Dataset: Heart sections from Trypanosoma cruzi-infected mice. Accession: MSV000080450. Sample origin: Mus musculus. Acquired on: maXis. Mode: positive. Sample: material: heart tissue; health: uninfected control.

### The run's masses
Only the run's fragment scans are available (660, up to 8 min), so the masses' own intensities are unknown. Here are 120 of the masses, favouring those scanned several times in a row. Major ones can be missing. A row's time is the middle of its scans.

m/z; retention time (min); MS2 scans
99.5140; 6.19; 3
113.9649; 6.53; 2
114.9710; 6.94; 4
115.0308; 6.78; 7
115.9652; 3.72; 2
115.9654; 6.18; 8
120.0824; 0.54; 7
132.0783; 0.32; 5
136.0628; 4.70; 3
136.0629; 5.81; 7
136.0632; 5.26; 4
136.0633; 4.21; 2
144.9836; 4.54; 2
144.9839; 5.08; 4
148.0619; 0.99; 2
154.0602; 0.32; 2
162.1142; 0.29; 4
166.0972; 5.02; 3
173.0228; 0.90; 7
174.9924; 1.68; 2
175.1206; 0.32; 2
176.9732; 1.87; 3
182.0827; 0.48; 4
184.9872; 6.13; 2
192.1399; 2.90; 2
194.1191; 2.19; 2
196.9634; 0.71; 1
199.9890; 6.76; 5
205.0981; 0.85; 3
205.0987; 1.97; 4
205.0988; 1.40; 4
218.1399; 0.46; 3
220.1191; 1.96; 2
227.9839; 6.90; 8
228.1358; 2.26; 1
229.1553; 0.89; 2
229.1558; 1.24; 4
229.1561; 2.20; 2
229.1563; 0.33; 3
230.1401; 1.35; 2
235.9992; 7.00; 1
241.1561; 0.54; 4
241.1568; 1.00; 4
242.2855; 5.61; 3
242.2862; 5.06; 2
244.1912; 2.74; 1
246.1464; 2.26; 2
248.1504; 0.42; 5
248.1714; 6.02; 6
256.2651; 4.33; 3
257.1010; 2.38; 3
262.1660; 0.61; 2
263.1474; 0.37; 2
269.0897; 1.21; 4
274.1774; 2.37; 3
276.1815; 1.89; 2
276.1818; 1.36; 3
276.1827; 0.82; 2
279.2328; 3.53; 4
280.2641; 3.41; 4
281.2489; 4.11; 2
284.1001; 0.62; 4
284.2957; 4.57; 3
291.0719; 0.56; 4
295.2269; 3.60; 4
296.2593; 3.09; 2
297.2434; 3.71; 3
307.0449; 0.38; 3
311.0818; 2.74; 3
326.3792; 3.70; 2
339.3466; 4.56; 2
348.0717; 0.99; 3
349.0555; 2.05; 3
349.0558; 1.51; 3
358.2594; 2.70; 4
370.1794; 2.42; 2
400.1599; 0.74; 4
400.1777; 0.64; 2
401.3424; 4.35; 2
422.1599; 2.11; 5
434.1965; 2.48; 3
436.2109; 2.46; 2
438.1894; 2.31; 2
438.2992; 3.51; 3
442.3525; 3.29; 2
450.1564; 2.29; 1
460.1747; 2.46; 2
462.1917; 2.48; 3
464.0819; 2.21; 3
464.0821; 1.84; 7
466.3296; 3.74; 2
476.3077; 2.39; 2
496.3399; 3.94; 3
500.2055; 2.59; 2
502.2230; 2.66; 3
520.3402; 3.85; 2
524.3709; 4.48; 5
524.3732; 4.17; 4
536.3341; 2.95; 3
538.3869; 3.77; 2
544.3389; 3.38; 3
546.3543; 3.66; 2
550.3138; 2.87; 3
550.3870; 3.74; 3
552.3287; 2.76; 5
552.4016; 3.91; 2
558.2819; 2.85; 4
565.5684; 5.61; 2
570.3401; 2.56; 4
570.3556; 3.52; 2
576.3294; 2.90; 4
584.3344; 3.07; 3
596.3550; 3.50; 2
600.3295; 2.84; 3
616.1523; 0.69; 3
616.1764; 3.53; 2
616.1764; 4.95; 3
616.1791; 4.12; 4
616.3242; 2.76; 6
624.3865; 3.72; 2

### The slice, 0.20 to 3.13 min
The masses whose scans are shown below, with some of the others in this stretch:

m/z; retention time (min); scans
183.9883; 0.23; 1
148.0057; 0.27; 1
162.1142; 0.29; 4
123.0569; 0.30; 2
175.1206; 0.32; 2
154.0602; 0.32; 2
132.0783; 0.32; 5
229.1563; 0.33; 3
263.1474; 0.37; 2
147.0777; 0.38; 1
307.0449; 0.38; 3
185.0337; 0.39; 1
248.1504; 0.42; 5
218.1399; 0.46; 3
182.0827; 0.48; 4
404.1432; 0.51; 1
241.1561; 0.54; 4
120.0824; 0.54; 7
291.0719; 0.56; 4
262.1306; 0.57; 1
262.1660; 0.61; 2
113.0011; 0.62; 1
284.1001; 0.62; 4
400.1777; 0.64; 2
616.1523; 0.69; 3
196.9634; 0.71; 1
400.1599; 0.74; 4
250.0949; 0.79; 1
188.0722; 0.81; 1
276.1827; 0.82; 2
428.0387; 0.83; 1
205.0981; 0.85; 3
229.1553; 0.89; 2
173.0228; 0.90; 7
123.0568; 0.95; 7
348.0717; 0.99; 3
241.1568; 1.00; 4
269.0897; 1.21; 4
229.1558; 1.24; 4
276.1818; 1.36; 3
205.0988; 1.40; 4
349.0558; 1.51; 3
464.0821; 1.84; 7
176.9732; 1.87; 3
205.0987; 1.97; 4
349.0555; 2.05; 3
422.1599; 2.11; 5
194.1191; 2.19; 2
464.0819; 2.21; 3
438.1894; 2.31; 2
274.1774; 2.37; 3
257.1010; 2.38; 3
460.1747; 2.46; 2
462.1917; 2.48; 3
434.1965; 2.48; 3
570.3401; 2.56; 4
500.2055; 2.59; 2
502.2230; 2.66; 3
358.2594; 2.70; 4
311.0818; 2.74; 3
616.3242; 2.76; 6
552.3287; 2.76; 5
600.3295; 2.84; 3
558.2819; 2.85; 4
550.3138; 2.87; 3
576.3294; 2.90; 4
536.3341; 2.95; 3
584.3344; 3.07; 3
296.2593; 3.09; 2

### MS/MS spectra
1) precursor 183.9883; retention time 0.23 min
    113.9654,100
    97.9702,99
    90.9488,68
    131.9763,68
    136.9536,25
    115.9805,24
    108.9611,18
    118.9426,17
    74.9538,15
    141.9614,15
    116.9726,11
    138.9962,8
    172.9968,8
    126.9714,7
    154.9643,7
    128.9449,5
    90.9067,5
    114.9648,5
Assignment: Reads as inorganic or metal-containing ion.

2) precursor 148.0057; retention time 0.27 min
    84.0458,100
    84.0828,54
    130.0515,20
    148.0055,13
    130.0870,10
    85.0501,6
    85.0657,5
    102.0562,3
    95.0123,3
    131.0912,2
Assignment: Likely Homocysteic acid, NC(CCS(=O)(=O)O)C(=O)O (C4H9NO5S, [M+H-2H2O]+).
Ranked candidates for C4H9NO5S [M+H-2H2O]+: Homocysteic acid, NC(CCS(=O)(=O)O)C(=O)O (0.87); something else (0.13)
Assigned peaks: 84.0458: C4H6NO+ loss of O2S

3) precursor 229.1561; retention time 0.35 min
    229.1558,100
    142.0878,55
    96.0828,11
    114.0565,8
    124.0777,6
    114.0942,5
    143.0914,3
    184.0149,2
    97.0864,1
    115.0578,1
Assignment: [M]+ of C11H21N2O3; best candidate, uncertain: Tmap, CC(C(=O)N1CCCC1C(=O)[O-])[N+](C)(C)C.
Ranked candidates: Tmap, CC(C(=O)N1CCCC1C(=O)[O-])[N+](C)(C)C as [M]+ (0.68); C[N+](C)(C)CCC(=O)N1CCCC1C(=O)O as [M]+ (in silico) (0.03); something else (0.29)
Assigned peaks: 96.0828: C6H10N+ loss of C5H11NO3; 114.0565: C5H8NO2+ loss of C6H13NO; 114.0942: C6H12NO+ loss of C5H9NO2; 124.0777: C7H10NO+ loss of C4H11NO2; 142.0878: C7H12NO2+ loss of C4H9NO; 229.1558: C11H21N2O3+ (precursor)

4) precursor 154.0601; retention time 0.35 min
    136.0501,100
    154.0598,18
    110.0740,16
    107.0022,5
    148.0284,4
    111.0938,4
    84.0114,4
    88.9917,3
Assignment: Composition C6H8N3O2+; not identified further. This scan alone may not settle the call.

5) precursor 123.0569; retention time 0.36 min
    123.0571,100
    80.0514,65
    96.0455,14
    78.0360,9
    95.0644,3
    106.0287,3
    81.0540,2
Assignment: Losses from the precursor: HNCO to 80.0514, CH3NO to 78.0360. Fragments with one fitting formula: 80.0514 C5H6N+.

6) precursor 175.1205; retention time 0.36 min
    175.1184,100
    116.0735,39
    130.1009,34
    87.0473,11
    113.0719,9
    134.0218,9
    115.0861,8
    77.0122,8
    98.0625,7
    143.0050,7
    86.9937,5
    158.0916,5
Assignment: Losses from the precursor: CH3NO to 130.1009. Fragments with one fitting formula: 116.0735 C5H10NO2+, 98.0625 C5H8NO+.

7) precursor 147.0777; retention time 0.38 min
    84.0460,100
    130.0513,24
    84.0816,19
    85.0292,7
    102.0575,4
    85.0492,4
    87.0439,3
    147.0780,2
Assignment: Level 2: Glutamine | C5H10N2O3 | [M+H]+ | N=C(O)CCC(N)C(=O)O Stereochemistry is not determined. (Carboxylic acids and derivatives).
Assigned peaks: 84.0460: C4H6NO+ loss of CH5NO2; 85.0292: C4H5O2+ loss of CH6N2O; 102.0575: C4H8NO2+ loss of CH3NO; 130.0513: C5H8NO3+ loss of NH3; 147.0780: C5H11N2O3+ (precursor)

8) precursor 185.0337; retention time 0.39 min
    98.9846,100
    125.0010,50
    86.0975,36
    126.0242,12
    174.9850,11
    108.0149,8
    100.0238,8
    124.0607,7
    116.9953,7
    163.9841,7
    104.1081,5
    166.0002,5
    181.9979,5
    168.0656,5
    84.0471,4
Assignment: Elutes with scan 7, and together they fit one molecule, C5H10N2O3, as [M+H]+ there and [M+K]+ here. From this scan alone: No annotation.

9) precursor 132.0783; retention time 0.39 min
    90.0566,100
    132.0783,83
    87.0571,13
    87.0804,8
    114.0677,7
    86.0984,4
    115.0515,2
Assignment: Losses from the precursor: CH3NO to 87.0571. Candidate ion formulas, none certain: C4H10N3O2+ 0.57. Top candidate: [M+H]+ of C4H9N3O2. Assuming C4H10N3O2+: assigned product ions: 114.0677 C4H8N3O+, 90.0566 C3H8NO2+, 87.0571 C3H7N2O+. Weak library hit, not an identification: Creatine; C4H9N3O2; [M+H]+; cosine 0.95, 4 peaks.

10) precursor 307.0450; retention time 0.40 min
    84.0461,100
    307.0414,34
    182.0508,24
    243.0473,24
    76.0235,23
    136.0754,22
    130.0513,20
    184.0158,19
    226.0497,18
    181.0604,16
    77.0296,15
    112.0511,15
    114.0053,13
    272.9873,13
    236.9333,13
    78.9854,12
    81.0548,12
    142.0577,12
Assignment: Fragments with one fitting formula: 84.0461 C4H6NO+.

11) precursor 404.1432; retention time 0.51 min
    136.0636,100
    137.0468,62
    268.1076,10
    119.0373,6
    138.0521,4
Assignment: Candidate ion formulas, none certain: C12H27N3O10P+ 0.09.

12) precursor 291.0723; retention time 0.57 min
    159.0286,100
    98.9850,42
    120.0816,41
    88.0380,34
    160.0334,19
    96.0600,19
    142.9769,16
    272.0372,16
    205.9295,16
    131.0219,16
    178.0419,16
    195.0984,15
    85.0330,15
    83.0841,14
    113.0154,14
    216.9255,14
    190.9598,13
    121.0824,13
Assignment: [M+Na]+ of C10H12N4O5; best candidate, uncertain: Inosine, O=c1nc[nH]c2c1ncn2C1OC(CO)C(O)C1O. This scan alone may not settle the call.
Ranked candidates for C10H12N4O5 [M+Na]+: Inosine, O=c1nc[nH]c2c1ncn2C1OC(CO)C(O)C1O (0.62); Allopurinol riboside, OCC1OC(n2ncc3c(O)ncnc32)C(O)C1O (0.03); something else (0.35)
Assigned peaks: 120.0816: C8H10N+ loss of C2H2N3NaO5

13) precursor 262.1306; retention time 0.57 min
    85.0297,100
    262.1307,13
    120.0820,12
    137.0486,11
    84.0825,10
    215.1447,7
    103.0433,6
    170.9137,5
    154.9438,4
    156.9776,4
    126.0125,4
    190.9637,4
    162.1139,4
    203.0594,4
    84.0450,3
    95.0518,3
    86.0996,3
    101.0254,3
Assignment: Likely formula C11H19NO6 ([M+H]+, ion C11H20NO6+). This scan alone may not settle the call.
Assigned peaks: 84.0825: C5H10N+ loss of C6H10O6; 85.0297: C4H5O2+ loss of C7H15NO4; 120.0820: C8H10N+; 262.1307: C11H20NO6+ (precursor)

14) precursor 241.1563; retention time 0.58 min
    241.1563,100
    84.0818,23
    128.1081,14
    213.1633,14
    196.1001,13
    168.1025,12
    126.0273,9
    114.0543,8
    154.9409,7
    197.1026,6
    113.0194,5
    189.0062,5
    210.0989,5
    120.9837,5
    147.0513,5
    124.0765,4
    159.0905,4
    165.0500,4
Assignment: Likely formula C12H20N2O3 ([M+H]+, ion C12H21N2O3+). This scan alone may not settle the call.
Assigned peaks: 84.0818: C5H10N+ loss of C7H11NO3; 114.0543: C5H8NO2+ loss of C7H13NO; 124.0765: C7H10NO+ loss of C5H11NO2; 128.1081: C7H14NO+ loss of C5H7NO2; 168.1025: C9H14NO2+ loss of C3H7NO; 196.1001: C10H14NO3+ loss of C2H7N; 213.1633: C11H21N2O2+ loss of CO; 241.1563: C12H21N2O3+ (precursor)

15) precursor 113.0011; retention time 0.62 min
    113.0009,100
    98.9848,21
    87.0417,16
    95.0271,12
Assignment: Composition CH6O4P+; not identified further. This scan alone may not settle the call.

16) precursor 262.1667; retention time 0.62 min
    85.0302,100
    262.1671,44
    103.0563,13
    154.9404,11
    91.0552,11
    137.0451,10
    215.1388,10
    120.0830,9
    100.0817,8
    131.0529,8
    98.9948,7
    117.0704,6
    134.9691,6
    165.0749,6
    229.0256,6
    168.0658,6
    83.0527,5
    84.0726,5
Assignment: Composition C12H24NO5+; not identified further. This scan alone may not settle the call.
Assigned peaks: 85.0302: C4H5O2+ loss of C8H19NO3; 91.0552: C7H7+; 103.0563: C8H7+; 117.0704: C9H9+; 120.0830: C8H10N+; 137.0451: C4H9O5+ loss of C8H15N; 262.1671: C12H24NO5+ (precursor)

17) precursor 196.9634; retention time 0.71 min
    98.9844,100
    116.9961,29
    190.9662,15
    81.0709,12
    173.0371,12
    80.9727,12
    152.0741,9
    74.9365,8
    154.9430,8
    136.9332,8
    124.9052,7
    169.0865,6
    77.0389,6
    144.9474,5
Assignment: Reads as inorganic or metal-containing ion.

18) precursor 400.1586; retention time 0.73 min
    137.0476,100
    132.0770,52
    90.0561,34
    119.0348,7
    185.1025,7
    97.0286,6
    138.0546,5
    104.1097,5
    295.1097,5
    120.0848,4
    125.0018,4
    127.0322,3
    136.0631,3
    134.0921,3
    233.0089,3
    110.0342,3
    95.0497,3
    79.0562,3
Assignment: Fragments with one fitting formula: 104.1097 C5H14NO+, 90.0561 C3H8NO2+.

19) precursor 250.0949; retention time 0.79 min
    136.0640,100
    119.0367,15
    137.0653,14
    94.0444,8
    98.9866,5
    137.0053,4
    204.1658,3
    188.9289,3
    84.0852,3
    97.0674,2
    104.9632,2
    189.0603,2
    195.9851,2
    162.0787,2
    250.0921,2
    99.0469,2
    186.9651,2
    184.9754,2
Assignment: Likely formula C10H11N5O3 ([M+H]+, ion C10H12N5O3+). This scan alone may not settle the call.
Assigned peaks: 119.0367: C5H3N4+ loss of C5H9NO3; 136.0640: C5H6N5+ loss of C5H6O3

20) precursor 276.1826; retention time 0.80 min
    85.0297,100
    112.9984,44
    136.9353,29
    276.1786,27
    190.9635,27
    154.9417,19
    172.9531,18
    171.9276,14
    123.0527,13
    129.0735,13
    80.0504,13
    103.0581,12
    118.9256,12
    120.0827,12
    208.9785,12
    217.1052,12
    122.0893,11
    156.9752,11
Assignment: Ion formula probably C13H26NO5+. This scan alone may not settle the call. Some main peaks are unassigned, so the spectrum may be mixed.

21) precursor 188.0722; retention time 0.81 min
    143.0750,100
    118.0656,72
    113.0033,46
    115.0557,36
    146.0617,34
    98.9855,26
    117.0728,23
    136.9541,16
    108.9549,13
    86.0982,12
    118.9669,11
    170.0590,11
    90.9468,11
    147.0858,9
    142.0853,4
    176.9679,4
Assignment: Composition C11H10NO2+; not identified further.
Assigned peaks: 115.0557: C9H7+ loss of C2H3NO2; 117.0728: C9H9+ loss of C2HNO2; 118.0656: C8H8N+ loss of C3H2O2; 146.0617: C9H8NO+ loss of C2H2O

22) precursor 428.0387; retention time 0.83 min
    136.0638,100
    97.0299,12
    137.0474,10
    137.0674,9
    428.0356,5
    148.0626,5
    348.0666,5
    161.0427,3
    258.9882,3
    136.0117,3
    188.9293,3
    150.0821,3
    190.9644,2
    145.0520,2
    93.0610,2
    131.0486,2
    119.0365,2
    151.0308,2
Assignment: [M+H]+ of C10H15N5O10P2; probably Adenosine 5'-diphosphate, Nc1ncnc2c1ncn2C1OC(COP(=O)(O)OP(=O)(O)O)C(O)C1O or a near isomer. Class: Purine nucleotides.
Ranked candidates for C10H15N5O10P2 [M+H]+: Adenosine 5'-diphosphate, Nc1ncnc2c1ncn2C1OC(COP(=O)(O)OP(=O)(O)O)C(O)C1O (0.32); Adenosine 3',5'-diphosphate, Nc1ncnc2c1ncn2C1OC(COP(=O)(O)O)C(OP(=O)(O)O)C1O (0.05); something else (0.63)
Assigned peaks: 97.0299: C5H5O2+

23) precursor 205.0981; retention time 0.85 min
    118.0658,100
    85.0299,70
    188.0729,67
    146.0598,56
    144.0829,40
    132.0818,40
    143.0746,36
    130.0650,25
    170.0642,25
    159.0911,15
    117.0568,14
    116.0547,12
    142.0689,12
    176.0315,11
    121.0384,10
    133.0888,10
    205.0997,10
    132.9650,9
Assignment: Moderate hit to Tryptophan, C(N)(Cc1c[nH]c2ccccc12)C(=O)O; C11H12N2O2 as [M+H]+. The formula is firmer than the structure. Class: Organoheterocyclic compounds / Indoles and derivatives.
Assigned peaks: 118.0658: C8H8N+ loss of C3H5NO2; 130.0650: C9H8N+ loss of C2H5NO2; 132.0818: C9H10N+ loss of C2H3NO2; 144.0829: C10H10N+ loss of CH3NO2; 146.0598: C9H8NO+ loss of C2H5NO; 188.0729: C11H10NO2+ loss of NH3; 205.0997: C11H13N2O2+ (precursor)

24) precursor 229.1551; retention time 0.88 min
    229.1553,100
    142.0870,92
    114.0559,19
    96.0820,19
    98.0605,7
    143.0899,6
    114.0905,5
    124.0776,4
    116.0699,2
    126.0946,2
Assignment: [M]+ of C11H21N2O3; best candidate, uncertain: Tmap, CC(C(=O)N1CCCC1C(=O)[O-])[N+](C)(C)C.
Ranked candidates: Tmap, CC(C(=O)N1CCCC1C(=O)[O-])[N+](C)(C)C as [M]+ (0.69); C[N+](C)(C)CCC(=O)N1CCCC1C(=O)O as [M]+ (in silico) (0.03); something else (0.28)
Assigned peaks: 96.0820: C6H10N+ loss of C5H11NO3; 98.0605: C5H8NO+ loss of C6H13NO2; 114.0559: C5H8NO2+ loss of C6H13NO; 124.0776: C7H10NO+ loss of C4H11NO2; 142.0870: C7H12NO2+ loss of C4H9NO; 229.1553: C11H21N2O3+ (precursor)

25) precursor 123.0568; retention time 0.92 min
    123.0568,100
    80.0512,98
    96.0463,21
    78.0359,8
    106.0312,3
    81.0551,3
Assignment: Losses from the precursor: HCN to 96.0463, HNCO to 80.0512. Fragments with one fitting formula: 80.0512 C5H6N+.

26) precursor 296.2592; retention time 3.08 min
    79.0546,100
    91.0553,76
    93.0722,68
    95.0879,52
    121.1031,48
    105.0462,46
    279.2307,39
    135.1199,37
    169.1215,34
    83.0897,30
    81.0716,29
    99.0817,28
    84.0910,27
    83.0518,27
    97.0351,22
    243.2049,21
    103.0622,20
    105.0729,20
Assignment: Composition C18H34NO2+; not identified further.
Assigned peaks: 79.0546: C6H7+; 81.0716: C6H9+; 83.0518: C5H7O+; 91.0553: C7H7+; 93.0722: C7H9+; 95.0879: C7H11+; 99.0817: C6H11O+ loss of C12H23NO; 121.1031: C9H13+ loss of C9H21NO2; 135.1199: C10H15+ loss of C8H19NO2

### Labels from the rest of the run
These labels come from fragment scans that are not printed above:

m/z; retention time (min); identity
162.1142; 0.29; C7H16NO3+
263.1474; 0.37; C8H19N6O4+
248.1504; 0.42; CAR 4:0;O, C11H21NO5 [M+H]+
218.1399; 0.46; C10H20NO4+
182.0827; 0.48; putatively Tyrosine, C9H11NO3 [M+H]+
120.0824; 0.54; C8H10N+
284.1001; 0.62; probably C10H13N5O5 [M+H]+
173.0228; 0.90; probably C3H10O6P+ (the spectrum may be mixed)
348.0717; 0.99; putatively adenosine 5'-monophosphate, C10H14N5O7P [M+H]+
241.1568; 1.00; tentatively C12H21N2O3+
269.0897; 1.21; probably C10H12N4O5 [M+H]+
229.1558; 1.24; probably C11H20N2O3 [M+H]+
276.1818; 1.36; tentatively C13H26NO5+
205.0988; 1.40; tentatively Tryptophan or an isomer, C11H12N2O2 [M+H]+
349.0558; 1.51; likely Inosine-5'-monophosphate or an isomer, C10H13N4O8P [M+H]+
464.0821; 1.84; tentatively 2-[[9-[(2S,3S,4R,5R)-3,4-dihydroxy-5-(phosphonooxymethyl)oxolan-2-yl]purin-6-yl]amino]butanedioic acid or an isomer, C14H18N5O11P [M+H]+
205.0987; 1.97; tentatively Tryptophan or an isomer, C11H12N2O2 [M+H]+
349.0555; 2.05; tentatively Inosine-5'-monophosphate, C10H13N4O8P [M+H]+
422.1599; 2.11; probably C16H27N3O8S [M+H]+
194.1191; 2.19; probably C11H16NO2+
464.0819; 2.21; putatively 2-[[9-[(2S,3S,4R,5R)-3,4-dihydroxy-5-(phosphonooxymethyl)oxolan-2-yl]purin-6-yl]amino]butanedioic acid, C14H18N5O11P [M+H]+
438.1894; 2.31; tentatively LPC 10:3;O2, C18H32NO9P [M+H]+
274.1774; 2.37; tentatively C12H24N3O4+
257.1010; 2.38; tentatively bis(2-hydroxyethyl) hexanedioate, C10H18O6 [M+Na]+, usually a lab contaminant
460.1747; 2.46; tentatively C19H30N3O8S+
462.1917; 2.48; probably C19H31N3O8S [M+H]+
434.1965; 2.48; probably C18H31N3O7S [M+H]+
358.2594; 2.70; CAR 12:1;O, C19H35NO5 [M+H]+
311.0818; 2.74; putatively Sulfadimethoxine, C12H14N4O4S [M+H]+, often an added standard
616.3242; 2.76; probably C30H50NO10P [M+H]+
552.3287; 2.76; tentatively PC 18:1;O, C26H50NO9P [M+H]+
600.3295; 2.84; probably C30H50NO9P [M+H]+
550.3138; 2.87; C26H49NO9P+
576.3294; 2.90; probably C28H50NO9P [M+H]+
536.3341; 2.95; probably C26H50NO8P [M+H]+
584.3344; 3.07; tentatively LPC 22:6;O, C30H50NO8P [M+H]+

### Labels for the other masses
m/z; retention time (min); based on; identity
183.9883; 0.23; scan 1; probably an inorganic or metal-containing ion
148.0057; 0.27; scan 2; likely Homocysteic acid, C4H9NO5S [M+H-2H2O]+
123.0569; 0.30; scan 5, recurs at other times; unassigned (perhaps background, or a peak's tail)
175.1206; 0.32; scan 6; unassigned
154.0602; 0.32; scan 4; probably C6H8N3O2+
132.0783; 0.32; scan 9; unassigned
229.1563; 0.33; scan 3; tentatively Tmap, C11H21N2O3 [M]+
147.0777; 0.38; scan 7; putatively Glutamine, C5H10N2O3 [M+H]+
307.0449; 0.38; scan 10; unassigned
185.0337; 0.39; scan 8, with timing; probably [M+K]+ of the molecule that gives 147.0777 (putatively Glutamine)
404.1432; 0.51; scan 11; unassigned
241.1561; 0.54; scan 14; probably C12H20N2O3 [M+H]+
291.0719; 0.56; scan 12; tentatively Inosine, C10H12N4O5 [M+Na]+
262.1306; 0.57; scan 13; probably C11H19NO6 [M+H]+
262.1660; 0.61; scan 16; probably C12H24NO5+
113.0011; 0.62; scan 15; probably CH6O4P+
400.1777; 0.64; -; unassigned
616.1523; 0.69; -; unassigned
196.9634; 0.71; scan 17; probably an inorganic or metal-containing ion
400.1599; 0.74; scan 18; unassigned
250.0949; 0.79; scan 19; probably C10H11N5O3 [M+H]+
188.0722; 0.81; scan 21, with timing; probably [M+H-NH3]+ of the molecule that gives 205.0981 (tentatively Tryptophan or an isomer)
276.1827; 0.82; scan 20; tentatively C13H26NO5+ (the spectrum may be mixed)
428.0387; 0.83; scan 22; likely Adenosine 5'-diphosphate or an isomer, C10H15N5O10P2 [M+H]+
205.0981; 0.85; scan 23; tentatively Tryptophan or an isomer, C11H12N2O2 [M+H]+
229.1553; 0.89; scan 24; tentatively Tmap, C11H21N2O3 [M]+
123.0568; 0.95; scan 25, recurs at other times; unassigned (perhaps background, or a peak's tail)
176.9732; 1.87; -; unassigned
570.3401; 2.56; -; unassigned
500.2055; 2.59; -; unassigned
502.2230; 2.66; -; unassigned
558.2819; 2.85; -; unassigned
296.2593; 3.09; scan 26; C18H34NO2+

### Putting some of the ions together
- At 0.38 min, 2 masses probably come from one molecule, putatively Glutamine (C5H10N2O3): 147.0777 [M+H]+ and 185.0337 [M+K]+.
- At 0.85 min, 2 masses probably come from one molecule, tentatively Tryptophan or an isomer (C11H12N2O2): 205.0981 [M+H]+ and 188.0722 [M+H-NH3]+.